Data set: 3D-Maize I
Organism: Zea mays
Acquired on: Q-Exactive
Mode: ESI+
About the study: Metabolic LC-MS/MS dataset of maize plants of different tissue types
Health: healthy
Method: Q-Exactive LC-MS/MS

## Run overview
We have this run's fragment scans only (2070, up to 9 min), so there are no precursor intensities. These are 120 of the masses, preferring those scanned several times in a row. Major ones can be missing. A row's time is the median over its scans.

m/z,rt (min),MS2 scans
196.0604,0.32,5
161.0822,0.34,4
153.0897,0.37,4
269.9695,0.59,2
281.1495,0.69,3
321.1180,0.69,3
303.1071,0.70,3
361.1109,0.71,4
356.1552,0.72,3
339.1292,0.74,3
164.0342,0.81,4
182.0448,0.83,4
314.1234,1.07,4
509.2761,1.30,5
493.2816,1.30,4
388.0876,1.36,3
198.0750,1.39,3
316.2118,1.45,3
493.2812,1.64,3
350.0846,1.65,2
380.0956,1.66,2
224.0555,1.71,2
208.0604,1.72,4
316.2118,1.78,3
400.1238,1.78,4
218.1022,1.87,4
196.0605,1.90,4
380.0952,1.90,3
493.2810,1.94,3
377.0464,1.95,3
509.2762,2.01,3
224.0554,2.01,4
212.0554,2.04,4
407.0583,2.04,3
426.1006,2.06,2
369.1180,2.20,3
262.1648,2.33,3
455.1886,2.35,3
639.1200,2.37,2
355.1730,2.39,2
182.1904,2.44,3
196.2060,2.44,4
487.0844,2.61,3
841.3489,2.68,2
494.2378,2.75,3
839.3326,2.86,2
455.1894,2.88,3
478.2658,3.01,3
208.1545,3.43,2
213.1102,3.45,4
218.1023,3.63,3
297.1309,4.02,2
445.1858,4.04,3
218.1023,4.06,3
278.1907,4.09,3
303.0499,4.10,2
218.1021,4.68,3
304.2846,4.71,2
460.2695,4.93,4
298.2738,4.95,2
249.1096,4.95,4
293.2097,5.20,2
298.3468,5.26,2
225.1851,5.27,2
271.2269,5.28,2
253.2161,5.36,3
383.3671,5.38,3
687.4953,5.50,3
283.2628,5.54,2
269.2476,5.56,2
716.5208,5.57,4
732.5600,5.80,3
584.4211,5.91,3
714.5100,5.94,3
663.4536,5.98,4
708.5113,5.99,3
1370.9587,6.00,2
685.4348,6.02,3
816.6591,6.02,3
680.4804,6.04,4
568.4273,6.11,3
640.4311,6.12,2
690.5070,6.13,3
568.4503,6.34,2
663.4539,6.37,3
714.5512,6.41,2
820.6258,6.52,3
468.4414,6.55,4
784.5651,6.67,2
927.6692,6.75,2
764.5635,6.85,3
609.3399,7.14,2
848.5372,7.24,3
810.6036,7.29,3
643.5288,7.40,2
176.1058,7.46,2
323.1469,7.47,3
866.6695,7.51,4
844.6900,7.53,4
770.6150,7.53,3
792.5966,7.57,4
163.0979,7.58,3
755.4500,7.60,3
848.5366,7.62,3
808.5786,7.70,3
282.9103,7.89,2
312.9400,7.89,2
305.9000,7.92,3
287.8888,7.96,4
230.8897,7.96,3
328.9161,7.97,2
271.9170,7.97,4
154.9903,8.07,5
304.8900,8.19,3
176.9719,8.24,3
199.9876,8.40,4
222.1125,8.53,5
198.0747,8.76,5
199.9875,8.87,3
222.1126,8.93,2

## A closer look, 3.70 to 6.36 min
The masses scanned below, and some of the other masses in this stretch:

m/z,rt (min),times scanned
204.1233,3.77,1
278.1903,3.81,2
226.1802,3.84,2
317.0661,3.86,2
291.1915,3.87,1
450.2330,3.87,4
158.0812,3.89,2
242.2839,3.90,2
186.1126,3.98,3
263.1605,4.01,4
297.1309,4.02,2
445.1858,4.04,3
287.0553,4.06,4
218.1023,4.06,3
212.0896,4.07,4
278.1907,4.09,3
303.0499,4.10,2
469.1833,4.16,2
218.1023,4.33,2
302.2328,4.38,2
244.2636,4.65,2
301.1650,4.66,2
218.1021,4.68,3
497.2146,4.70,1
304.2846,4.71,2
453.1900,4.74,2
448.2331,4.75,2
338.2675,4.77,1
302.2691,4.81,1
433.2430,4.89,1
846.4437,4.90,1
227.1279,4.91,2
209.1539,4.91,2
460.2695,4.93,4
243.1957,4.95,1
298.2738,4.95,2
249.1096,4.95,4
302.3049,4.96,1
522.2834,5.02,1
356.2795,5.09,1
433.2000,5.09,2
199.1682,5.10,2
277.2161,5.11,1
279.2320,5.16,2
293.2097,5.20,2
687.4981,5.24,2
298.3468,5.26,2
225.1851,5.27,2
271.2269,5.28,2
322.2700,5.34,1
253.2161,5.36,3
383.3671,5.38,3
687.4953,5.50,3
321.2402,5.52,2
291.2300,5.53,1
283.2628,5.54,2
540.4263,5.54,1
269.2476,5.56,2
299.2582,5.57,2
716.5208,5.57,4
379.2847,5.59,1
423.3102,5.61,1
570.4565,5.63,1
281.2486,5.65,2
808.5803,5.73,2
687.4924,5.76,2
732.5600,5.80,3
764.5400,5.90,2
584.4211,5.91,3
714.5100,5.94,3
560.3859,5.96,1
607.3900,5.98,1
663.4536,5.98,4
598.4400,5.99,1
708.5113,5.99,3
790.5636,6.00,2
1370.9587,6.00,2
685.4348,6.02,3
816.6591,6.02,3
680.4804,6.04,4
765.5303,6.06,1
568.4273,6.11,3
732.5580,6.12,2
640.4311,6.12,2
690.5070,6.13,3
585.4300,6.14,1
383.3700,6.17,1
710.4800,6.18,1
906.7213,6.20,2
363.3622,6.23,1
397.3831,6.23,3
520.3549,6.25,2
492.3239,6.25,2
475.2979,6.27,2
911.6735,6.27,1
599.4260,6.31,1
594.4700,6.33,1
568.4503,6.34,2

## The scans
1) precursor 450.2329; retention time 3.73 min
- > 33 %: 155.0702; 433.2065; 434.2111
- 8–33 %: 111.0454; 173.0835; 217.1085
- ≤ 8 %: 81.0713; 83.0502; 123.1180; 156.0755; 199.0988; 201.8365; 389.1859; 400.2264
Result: The ion is C20H36NO10+. Estimated probability 0.99. Class: Carboxylic acids and derivatives.
Peaks:
83.0502 = C5H7O+
111.0454 = C6H7O2+
123.1180 = C9H15+
155.0702 = C8H11O3+
173.0835 = C11H11NO+•
217.1085 = C10H17O5+

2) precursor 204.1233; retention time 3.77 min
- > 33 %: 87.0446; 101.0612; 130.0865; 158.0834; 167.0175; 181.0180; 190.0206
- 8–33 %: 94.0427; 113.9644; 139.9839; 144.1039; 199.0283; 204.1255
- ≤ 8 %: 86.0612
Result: The ion is C9H18NO4+. This scan alone may not settle the call. Much of the strong signal is not assigned to this ion.

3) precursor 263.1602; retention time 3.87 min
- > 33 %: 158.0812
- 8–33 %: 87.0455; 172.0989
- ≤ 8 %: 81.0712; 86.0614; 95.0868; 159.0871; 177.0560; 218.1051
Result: Best ion formula, uncertain: C11H23N2O5+. This scan alone may not settle the call. Estimated probability 0.81.
Peaks:
158.0812 = C7H12NO3+ (loss of C4H11NO2)

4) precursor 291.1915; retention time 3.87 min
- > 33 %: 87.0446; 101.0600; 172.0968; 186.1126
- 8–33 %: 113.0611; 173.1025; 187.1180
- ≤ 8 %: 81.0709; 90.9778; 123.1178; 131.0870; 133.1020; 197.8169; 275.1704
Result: Tentative formulas, best first: C13H27N2O5+, score 0.73. Top candidate: [M+H]+ of C13H26N2O5. Assuming C13H27N2O5+: assigned product ions: 186.1126 C9H16NO3+, 172.0968 C8H14NO3+, 101.0600 C5H9O2+, 87.0446 C4H7O2+, 81.0709 C6H9+.

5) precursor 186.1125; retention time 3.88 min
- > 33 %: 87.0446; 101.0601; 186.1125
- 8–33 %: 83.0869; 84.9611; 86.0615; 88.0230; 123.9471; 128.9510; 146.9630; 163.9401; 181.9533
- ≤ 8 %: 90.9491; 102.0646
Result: Best ion formula, uncertain: C9H16NO3+. Estimated probability 0.78.
Peaks:
87.0446 = C4H7O2+ (loss of C5H9NO)
101.0601 = C5H9O2+ (loss of C4H7NO)
186.1125 = C9H16NO3+ precursor

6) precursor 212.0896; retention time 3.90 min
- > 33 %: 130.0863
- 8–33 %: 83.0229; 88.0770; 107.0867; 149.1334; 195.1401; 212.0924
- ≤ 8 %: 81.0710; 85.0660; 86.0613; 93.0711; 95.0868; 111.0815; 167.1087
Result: Likely formula C8H15NO4 ([M+Na]+, ion C8H15NNaO4+). Estimated probability 0.88. Class: Carboxylic acids and derivatives. This scan alone may not settle the call.
Candidates for C8H15NO4 [M+Na]+, with the chance of each:
16% CC(=O)OCCN(CCO)C(C)=O (in silico)
3% 2-(2-acetyloxyethylamino)ethyl acetate, CC(=O)OCCNCCOC(C)=O
81% none of these
Peaks:
81.0710 = C6H9+ (loss of C2H6NNaO4)
85.0660 = C5H9O+ (loss of C3H6NNaO3)
86.0613 = C4H8NO+ (loss of C4H7NaO3)
93.0711 = C7H9+
95.0868 = C7H11+ (loss of CH4NNaO4)
107.0867 = C8H11+
111.0815 = C7H11O+ (loss of CH4NNaO3)
130.0863 = C6H12NO2+ (loss of C2H3NaO2)
212.0924 = C8H15NNaO4+ precursor

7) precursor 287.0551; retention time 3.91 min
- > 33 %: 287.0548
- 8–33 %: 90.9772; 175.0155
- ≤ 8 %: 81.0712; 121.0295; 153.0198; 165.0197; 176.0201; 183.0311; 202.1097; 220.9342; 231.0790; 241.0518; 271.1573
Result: Best ion formula, uncertain: C15H11O6+. May be an in-source fragment.

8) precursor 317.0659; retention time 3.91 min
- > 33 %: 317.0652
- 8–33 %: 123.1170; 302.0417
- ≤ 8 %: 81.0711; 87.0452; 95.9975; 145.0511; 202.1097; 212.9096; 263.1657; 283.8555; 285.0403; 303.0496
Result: The ion is C16H13O7+.

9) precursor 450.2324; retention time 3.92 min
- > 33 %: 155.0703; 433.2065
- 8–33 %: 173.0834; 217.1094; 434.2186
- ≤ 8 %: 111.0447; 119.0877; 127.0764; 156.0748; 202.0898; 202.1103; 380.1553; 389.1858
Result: [M+NH4]+ of C20H32O10, probably 1,4,7,14,17,20-hexaoxacyclohexacosane-8,13,21,26-tetrone, O=C1CCCCC(=O)OCCOCCOC(=O)CCCCC(=O)OCCOCCO1. Estimated probability 0.71. Class: Carboxylic acids and derivatives.
Candidates for C20H32O10 [M+NH4]+, with the chance of each:
71% 1,4,7,14,17,20-hexaoxacyclohexacosane-8,13,21,26-tetrone, O=C1CCCCC(=O)OCCOCCOC(=O)CCCCC(=O)OCCOCCO1
29% none of these
Peaks:
111.0447 = C6H7O2+
127.0764 = C7H11O2+
155.0703 = C8H11O3+
173.0834 = C11H11NO+•
380.1553 = C15H26NO10+ (loss of C5H10)

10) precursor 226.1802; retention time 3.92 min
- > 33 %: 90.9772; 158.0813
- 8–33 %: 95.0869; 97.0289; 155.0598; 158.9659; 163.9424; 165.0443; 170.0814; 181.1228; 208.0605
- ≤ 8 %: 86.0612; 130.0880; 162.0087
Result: The ion is C13H24NO2+. This scan alone may not settle the call. Much of the strong signal is not assigned to this ion.

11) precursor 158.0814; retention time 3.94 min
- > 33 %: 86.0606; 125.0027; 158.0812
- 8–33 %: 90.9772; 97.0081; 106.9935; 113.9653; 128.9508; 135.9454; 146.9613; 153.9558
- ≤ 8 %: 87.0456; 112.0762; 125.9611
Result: The ion is C7H12NO3+. Another ion of the same compound would help confirm this. Much of the strong signal is not assigned to this ion.

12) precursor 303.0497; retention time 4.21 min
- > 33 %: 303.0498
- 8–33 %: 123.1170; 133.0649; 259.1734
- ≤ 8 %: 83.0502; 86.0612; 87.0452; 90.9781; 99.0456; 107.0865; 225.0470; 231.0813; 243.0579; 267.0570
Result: No confident match or formula.

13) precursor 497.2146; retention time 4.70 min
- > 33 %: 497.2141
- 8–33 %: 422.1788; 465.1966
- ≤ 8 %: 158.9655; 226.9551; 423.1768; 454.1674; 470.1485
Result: Best ion formula, uncertain: C26H34NaO8+. Another ion of the same compound would help confirm this.

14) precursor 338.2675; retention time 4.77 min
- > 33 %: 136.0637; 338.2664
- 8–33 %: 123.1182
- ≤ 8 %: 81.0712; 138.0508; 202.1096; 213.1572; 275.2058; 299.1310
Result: The ion is C18H37NNaO3+. Another ion of the same compound would help confirm this.

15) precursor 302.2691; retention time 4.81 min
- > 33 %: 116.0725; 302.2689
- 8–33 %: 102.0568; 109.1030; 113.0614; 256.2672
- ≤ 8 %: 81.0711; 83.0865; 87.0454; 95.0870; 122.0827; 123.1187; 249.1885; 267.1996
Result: Best ion formula, uncertain: C17H36NO3+. Another ion of the same compound would help confirm this.

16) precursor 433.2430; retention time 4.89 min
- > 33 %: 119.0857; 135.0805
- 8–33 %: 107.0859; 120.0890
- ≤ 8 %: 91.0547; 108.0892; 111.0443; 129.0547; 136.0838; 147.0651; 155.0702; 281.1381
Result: Low-mass fragments fit 119.0857 C9H11+, 107.0859 C8H11+.

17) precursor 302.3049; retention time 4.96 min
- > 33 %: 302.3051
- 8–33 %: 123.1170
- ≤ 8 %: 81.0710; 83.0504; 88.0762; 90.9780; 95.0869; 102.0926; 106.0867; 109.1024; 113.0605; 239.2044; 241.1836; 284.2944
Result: Best ion formula, uncertain: C18H40NO2+. Estimated probability 0.86.
Peaks:
81.0710 = C6H9+
83.0504 = C5H7O+
88.0762 = C4H10NO+
102.0926 = C5H12NO+
106.0867 = C4H12NO2+ (loss of C14H28)
109.1024 = C8H13+
123.1170 = C9H15+
302.3051 = C18H40NO2+ precursor

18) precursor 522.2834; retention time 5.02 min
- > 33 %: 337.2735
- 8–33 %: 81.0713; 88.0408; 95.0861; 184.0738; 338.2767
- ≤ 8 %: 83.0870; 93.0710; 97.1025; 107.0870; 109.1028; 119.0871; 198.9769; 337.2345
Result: Likely the lipid LPS 18:2 (C24H44NO9P, [M+H]+). This scan alone may not settle the call. Estimated probability 0.81.
Peaks:
93.0710 = C7H9+
95.0861 = C7H11+
97.1025 = C7H13+
184.0738 = C5H15NO4P+
337.2735 = C21H37O3+ (loss of C3H8NO6P)

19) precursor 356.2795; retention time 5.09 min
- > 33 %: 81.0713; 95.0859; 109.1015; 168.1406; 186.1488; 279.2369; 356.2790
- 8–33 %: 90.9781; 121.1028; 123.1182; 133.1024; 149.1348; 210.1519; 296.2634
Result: The ion is C20H38NO4+. This scan alone may not settle the call.

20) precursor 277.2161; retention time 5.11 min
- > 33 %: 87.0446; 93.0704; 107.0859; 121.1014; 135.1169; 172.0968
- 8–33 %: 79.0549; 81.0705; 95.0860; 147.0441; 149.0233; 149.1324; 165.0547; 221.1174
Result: The ion is C18H29O2+. Estimated probability 1.00.
Peaks:
79.0549 = C6H7+ (loss of C12H22O2)
81.0705 = C6H9+ (loss of C12H20O2)
87.0446 = C4H7O2+ (loss of C14H22)
93.0704 = C7H9+ (loss of C11H20O2)
95.0860 = C7H11+ (loss of C11H18O2)
107.0859 = C8H11+ (loss of C10H18O2)
121.1014 = C9H13+ (loss of C9H16O2)
135.1169 = C10H15+ (loss of C8H14O2)
149.1324 = C11H17+ (loss of C7H12O2)

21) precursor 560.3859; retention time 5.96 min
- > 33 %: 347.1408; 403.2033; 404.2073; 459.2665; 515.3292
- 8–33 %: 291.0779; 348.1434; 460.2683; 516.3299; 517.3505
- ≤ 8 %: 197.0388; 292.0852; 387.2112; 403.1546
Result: Tentative formulas, best first: C33H55NO4P+, score 0.20. Losses from the precursor: C2H7N to 515.3292.

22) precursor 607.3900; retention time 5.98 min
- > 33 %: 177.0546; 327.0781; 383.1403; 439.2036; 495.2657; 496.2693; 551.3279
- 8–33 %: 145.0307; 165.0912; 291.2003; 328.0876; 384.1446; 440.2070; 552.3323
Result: Likely formula C38H55O4P ([M+H]+, ion C38H56O4P+).

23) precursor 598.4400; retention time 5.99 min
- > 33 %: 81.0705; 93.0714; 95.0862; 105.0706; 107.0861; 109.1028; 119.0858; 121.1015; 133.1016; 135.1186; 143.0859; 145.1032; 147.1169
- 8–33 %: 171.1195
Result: Low-mass fragments fit 147.1169 C11H15+, 143.0859 C11H11+, 133.1016 C10H13+, 121.1015 C9H13+, 119.0858 C9H11+, 107.0861 C8H11+, 105.0706 C8H9+, 95.0862 C7H11+, 81.0705 C6H9+.

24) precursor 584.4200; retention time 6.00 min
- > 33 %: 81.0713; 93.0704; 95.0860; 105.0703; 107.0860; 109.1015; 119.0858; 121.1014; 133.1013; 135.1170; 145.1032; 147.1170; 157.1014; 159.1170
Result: Low-mass fragments fit 159.1170 C12H15+, 157.1014 C12H13+, 147.1170 C11H15+, 135.1170 C10H15+, 133.1013 C10H13+, 121.1014 C9H13+, 119.0858 C9H11+, 109.1015 C8H13+, 107.0860 C8H11+, 105.0703 C8H9+, 95.0860 C7H11+, 93.0704 C7H9+.

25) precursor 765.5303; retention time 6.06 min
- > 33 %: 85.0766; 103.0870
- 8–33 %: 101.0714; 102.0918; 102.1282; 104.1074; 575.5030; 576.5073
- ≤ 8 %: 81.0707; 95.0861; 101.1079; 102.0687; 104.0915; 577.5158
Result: Low-mass fragments fit 104.1074 C5H14NO+, 103.0870 C4H11N2O+, 102.1282 C6H16N+, 102.0918 C5H12NO+, 101.1079 C5H13N2+, 101.0714 C4H9N2O+, 95.0861 C7H11+, 85.0766 C4H9N2+, 81.0707 C6H9+.

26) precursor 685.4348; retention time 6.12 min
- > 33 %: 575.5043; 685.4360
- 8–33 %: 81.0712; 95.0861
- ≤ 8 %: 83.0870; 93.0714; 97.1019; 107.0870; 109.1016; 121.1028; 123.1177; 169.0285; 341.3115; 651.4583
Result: The ion is C42H63NaO4P+. Another ion of the same compound would help confirm this.

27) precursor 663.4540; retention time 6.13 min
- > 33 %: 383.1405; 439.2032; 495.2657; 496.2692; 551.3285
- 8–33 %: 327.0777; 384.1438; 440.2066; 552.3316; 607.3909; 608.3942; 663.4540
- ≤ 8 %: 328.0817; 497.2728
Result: [M+H]+ of Tris(2,4-di-tert-butylphenyl)phosphate (C42H63O4P); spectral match. CC(C)(C)c1ccc(OP(=O)(Oc2ccc(C(C)(C)C)cc2C(C)(C)C)Oc2ccc(C(C)(C)C)cc2C(C)(C)C)c(C(C)(C)C)c1 Isomers are not excluded. Belongs to Organic acids and derivatives > Organic phosphoric acids and derivatives.
Peaks:
383.1405 = C22H24O4P+
439.2032 = C26H32O4P+
495.2657 = C30H40O4P+ (loss of C12H24)
551.3285 = C34H48O4P+ (loss of C8H16)
607.3909 = C38H56O4P+ (loss of C4H8)
663.4540 = C42H64O4P+ precursor

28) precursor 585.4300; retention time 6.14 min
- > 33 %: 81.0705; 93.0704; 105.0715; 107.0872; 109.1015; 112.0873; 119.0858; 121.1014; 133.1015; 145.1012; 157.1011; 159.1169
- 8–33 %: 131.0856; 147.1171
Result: Tentatively Antheraxanthin, CC(C=CC=C(C)C=CC1=C(C)CC(O)CC1(C)C)=CC=CC=C(C)C=CC=C(C)C=CC12OC1(C)CC(O)CC2(C)C (C40H56O3, [M+H]+). Estimated probability 0.51. Class: Prenol lipids.
Candidates for C40H56O3 [M+H]+, with the chance of each:
51% Antheraxanthin, CC(C=CC=C(C)C=CC1=C(C)CC(O)CC1(C)C)=CC=CC=C(C)C=CC=C(C)C=CC12OC1(C)CC(O)CC2(C)C
14% Flavoxanthin, CC(C=CC=C(C)C=CC1C(C)=CC(O)CC1(C)C)=CC=CC=C(C)C=CC=C(C)C1C=C2C(C)(C)CC(O)CC2(C)O1
7% CC(C=CC=C(C)C=CC1C(C)=CC(O)CC1(C)C)=CC=CC=C(C)C=CC=C(C)C=CC1(O)C(C)=CC(O)CC1(C)C
28% none of these
Peaks:
81.0705 = C6H9+
93.0704 = C7H9+
109.1015 = C8H13+
119.0858 = C9H11+
121.1014 = C9H13+
131.0856 = C10H11+
133.1015 = C10H13+
145.1012 = C11H13+
147.1171 = C11H15+
157.1011 = C12H13+
159.1169 = C12H15+

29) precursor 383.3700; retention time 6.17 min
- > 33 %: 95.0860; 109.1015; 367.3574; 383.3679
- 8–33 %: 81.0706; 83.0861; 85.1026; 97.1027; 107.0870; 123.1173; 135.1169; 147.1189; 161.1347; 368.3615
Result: Low-mass fragments fit 135.1169 C10H15+, 123.1173 C9H15+, 109.1015 C8H13+, 95.0860 C7H11+, 83.0861 C6H11+, 81.0706 C6H9+.

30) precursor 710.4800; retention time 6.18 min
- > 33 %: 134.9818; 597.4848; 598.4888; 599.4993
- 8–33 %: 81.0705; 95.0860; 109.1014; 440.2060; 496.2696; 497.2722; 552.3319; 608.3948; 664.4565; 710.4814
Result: Best ion formula, uncertain: C38H71NaO8P+. What was isolated is the M+1 isotope of that ion.

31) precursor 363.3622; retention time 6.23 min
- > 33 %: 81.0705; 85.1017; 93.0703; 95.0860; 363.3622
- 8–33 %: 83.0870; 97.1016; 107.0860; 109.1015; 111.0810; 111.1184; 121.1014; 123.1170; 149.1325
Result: The ion is C25H47O+. Estimated probability 0.99.
Peaks:
81.0705 = C6H9+
85.1017 = C6H13+
93.0703 = C7H9+
95.0860 = C7H11+
97.1016 = C7H13+
107.0860 = C8H11+
109.1015 = C8H13+
111.0810 = C7H11O+
121.1014 = C9H13+
123.1170 = C9H15+
149.1325 = C11H17+
363.3622 = C25H47O+ precursor

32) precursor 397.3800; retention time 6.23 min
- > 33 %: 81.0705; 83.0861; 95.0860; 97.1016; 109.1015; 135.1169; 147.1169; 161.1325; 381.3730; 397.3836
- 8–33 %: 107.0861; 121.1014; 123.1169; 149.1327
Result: Low-mass fragments fit 161.1325 C12H17+, 149.1327 C11H17+, 147.1169 C11H15+, 135.1169 C10H15+, 123.1169 C9H15+, 121.1014 C9H13+, 109.1015 C8H13+, 107.0861 C8H11+, 97.1016 C7H13+, 95.0860 C7H11+, 83.0861 C6H11+, 81.0705 C6H9+.

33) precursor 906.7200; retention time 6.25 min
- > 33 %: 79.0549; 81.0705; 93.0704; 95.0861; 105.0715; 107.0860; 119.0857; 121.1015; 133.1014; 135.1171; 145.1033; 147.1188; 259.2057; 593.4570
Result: Low-mass fragments fit 135.1171 C10H15+, 133.1014 C10H13+, 121.1015 C9H13+, 119.0857 C9H11+, 107.0860 C8H11+, 95.0861 C7H11+, 93.0704 C7H9+, 81.0705 C6H9+, 79.0549 C6H7+.

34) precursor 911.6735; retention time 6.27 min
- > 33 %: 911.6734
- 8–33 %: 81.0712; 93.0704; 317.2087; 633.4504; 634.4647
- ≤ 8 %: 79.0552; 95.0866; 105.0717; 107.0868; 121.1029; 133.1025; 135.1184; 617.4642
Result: Low-mass fragments fit 93.0704 C7H9+.

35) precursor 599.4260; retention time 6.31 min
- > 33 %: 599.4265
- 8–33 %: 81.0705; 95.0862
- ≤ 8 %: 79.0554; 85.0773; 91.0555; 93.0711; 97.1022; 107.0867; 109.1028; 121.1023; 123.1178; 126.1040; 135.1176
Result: Low-mass fragments fit 135.1176 C10H15+, 123.1178 C9H15+, 97.1022 C7H13+, 95.0862 C7H11+, 81.0705 C6H9+.

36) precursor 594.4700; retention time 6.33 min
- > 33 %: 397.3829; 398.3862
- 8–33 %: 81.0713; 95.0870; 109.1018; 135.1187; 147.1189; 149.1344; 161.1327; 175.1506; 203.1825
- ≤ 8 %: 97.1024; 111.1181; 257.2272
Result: Low-mass fragments fit 161.1327 C12H17+, 109.1018 C8H13+.

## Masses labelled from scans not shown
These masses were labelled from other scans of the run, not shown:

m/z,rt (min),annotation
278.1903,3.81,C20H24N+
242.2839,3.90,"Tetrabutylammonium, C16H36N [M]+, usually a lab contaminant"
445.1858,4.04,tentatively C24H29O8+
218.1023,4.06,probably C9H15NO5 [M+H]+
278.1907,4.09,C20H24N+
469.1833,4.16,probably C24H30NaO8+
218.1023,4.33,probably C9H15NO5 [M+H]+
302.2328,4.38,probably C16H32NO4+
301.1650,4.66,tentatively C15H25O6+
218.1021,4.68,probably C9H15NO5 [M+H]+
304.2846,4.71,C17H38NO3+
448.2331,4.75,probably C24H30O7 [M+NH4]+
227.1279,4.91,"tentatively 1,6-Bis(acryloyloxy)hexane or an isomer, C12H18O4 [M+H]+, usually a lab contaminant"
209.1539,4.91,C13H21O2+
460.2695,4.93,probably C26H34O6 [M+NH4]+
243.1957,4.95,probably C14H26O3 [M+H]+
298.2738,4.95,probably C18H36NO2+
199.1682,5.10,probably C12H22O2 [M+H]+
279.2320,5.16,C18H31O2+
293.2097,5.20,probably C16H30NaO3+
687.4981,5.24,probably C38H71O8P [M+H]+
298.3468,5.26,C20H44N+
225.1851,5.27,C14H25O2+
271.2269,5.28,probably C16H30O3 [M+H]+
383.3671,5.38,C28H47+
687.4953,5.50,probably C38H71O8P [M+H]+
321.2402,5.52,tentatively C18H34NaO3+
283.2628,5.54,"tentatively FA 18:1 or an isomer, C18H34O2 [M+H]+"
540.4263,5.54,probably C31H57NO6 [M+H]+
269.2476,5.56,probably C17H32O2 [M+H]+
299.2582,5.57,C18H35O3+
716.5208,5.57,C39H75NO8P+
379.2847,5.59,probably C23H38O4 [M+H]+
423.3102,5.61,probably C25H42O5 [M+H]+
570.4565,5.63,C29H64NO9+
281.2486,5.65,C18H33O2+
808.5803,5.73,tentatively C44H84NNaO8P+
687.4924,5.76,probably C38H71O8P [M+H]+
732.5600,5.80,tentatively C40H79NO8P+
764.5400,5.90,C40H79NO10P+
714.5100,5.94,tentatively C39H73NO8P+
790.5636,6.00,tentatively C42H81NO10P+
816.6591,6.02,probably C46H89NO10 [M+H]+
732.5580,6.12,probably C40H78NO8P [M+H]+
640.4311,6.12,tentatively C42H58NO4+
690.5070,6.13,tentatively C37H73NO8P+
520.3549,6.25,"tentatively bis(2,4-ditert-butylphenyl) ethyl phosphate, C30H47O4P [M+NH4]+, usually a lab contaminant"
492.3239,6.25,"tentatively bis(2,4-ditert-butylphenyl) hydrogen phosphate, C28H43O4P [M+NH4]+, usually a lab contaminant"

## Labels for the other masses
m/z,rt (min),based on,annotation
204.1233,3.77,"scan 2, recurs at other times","probably C9H18NO4+ (the spectrum may be mixed) (perhaps background, or a peak's tail)"
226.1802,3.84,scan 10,probably C13H24NO2+ (the spectrum may be mixed)
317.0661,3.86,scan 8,probably C16H13O7+
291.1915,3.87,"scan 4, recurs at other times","unassigned (perhaps background, or a peak's tail)"
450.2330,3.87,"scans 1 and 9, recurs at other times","likely 1,4,7,14,17,20-hexaoxacyclohexacosane-8,13,21,26-tetrone, C20H32O10 [M+NH4]+, usually a lab contaminant (perhaps background, or a peak's tail)"
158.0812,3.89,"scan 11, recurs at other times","probably C7H12NO3+ (the spectrum may be mixed) (perhaps background, or a peak's tail)"
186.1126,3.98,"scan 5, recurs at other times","tentatively C9H16NO3+ (perhaps background, or a peak's tail)"
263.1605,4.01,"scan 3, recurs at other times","tentatively C11H23N2O5+ (perhaps background, or a peak's tail)"
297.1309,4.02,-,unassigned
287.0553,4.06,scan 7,tentatively C15H11O6+
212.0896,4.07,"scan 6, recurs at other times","probably C8H15NO4 [M+Na]+ (perhaps background, or a peak's tail)"
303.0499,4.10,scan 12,unassigned
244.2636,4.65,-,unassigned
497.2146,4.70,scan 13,tentatively C26H34NaO8+
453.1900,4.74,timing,probably [M+Na]+ of the molecule that gives 448.2331 (C24H30O7)
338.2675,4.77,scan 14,probably C18H37NNaO3+
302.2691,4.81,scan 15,tentatively C17H36NO3+
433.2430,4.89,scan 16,unassigned
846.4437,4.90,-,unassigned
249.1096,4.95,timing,"probably [M+Na]+ of the molecule that gives 227.1279 (tentatively 1,6-Bis(acryloyloxy)hexane or an isomer), usually a lab contaminant"
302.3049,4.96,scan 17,tentatively C18H40NO2+
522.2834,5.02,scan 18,"likely LPS 18:2, C24H44NO9P [M+H]+"
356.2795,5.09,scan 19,probably C20H38NO4+
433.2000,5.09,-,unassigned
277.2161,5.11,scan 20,C18H29O2+
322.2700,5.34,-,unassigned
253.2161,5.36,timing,probably [M+H-H2O]+ of the molecule that gives 271.2269 (C16H30O3)
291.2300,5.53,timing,probably [M+Na]+ of the molecule that gives 269.2476 (C17H32O2)
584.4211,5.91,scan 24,unassigned
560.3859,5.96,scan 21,unassigned
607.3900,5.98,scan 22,probably C38H55O4P [M+H]+
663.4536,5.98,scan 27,"putatively Tris(2,4-di-tert-butylphenyl)phosphate, C42H63O4P [M+H]+, usually a lab contaminant"
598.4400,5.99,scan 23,unassigned
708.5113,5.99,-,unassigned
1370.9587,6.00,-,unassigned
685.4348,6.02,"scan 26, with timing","probably [M+Na]+ of the molecule that gives 663.4536 (putatively Tris(2,4-di-tert-butylphenyl)phosphate), usually a lab contaminant"
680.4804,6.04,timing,"probably [M+NH4]+ of the molecule that gives 663.4536 (putatively Tris(2,4-di-tert-butylphenyl)phosphate), usually a lab contaminant"
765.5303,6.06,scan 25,unassigned
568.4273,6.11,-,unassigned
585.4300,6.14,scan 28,"tentatively Antheraxanthin, C40H56O3 [M+H]+"
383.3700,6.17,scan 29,unassigned
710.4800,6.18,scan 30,perhaps an isotope peak of C38H71NaO8P+
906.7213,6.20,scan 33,unassigned
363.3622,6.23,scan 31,C25H47O+
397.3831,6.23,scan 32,unassigned
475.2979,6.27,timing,"probably [M+H]+ of the molecule that gives 492.3239 (C28H43O4P), usually a lab contaminant"
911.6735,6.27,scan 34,unassigned
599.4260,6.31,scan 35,unassigned
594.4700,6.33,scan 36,unassigned
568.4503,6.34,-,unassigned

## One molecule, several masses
- At 4.75 min, 2 masses probably come from one molecule, C24H30O7: 448.2331 [M+NH4]+ and 453.1900 [M+Na]+.
- At 4.91 min, 2 masses probably come from one molecule, tentatively 1,6-Bis(acryloyloxy)hexane or an isomer (C12H18O4), usually a lab contaminant: 227.1279 [M+H]+ and 249.1096 [M+Na]+.
- At 5.28 min, 2 masses probably come from one molecule, C16H30O3: 271.2269 [M+H]+ and 253.2161 [M+H-H2O]+.
- At 5.56 min, 2 masses probably come from one molecule, C17H32O2: 269.2476 [M+H]+ and 291.2300 [M+Na]+.
- At 5.98 min, 3 masses probably come from one molecule, putatively Tris(2,4-di-tert-butylphenyl)phosphate (C42H63O4P), usually a lab contaminant: 663.4536 [M+H]+, 685.4348 [M+Na]+ and 680.4804 [M+NH4]+.
- At 6.25 min, 2 masses probably come from one molecule, tentatively bis(2,4-ditert-butylphenyl) hydrogen phosphate (C28H43O4P), usually a lab contaminant: 492.3239 [M+NH4]+ and 475.2979 [M+H]+.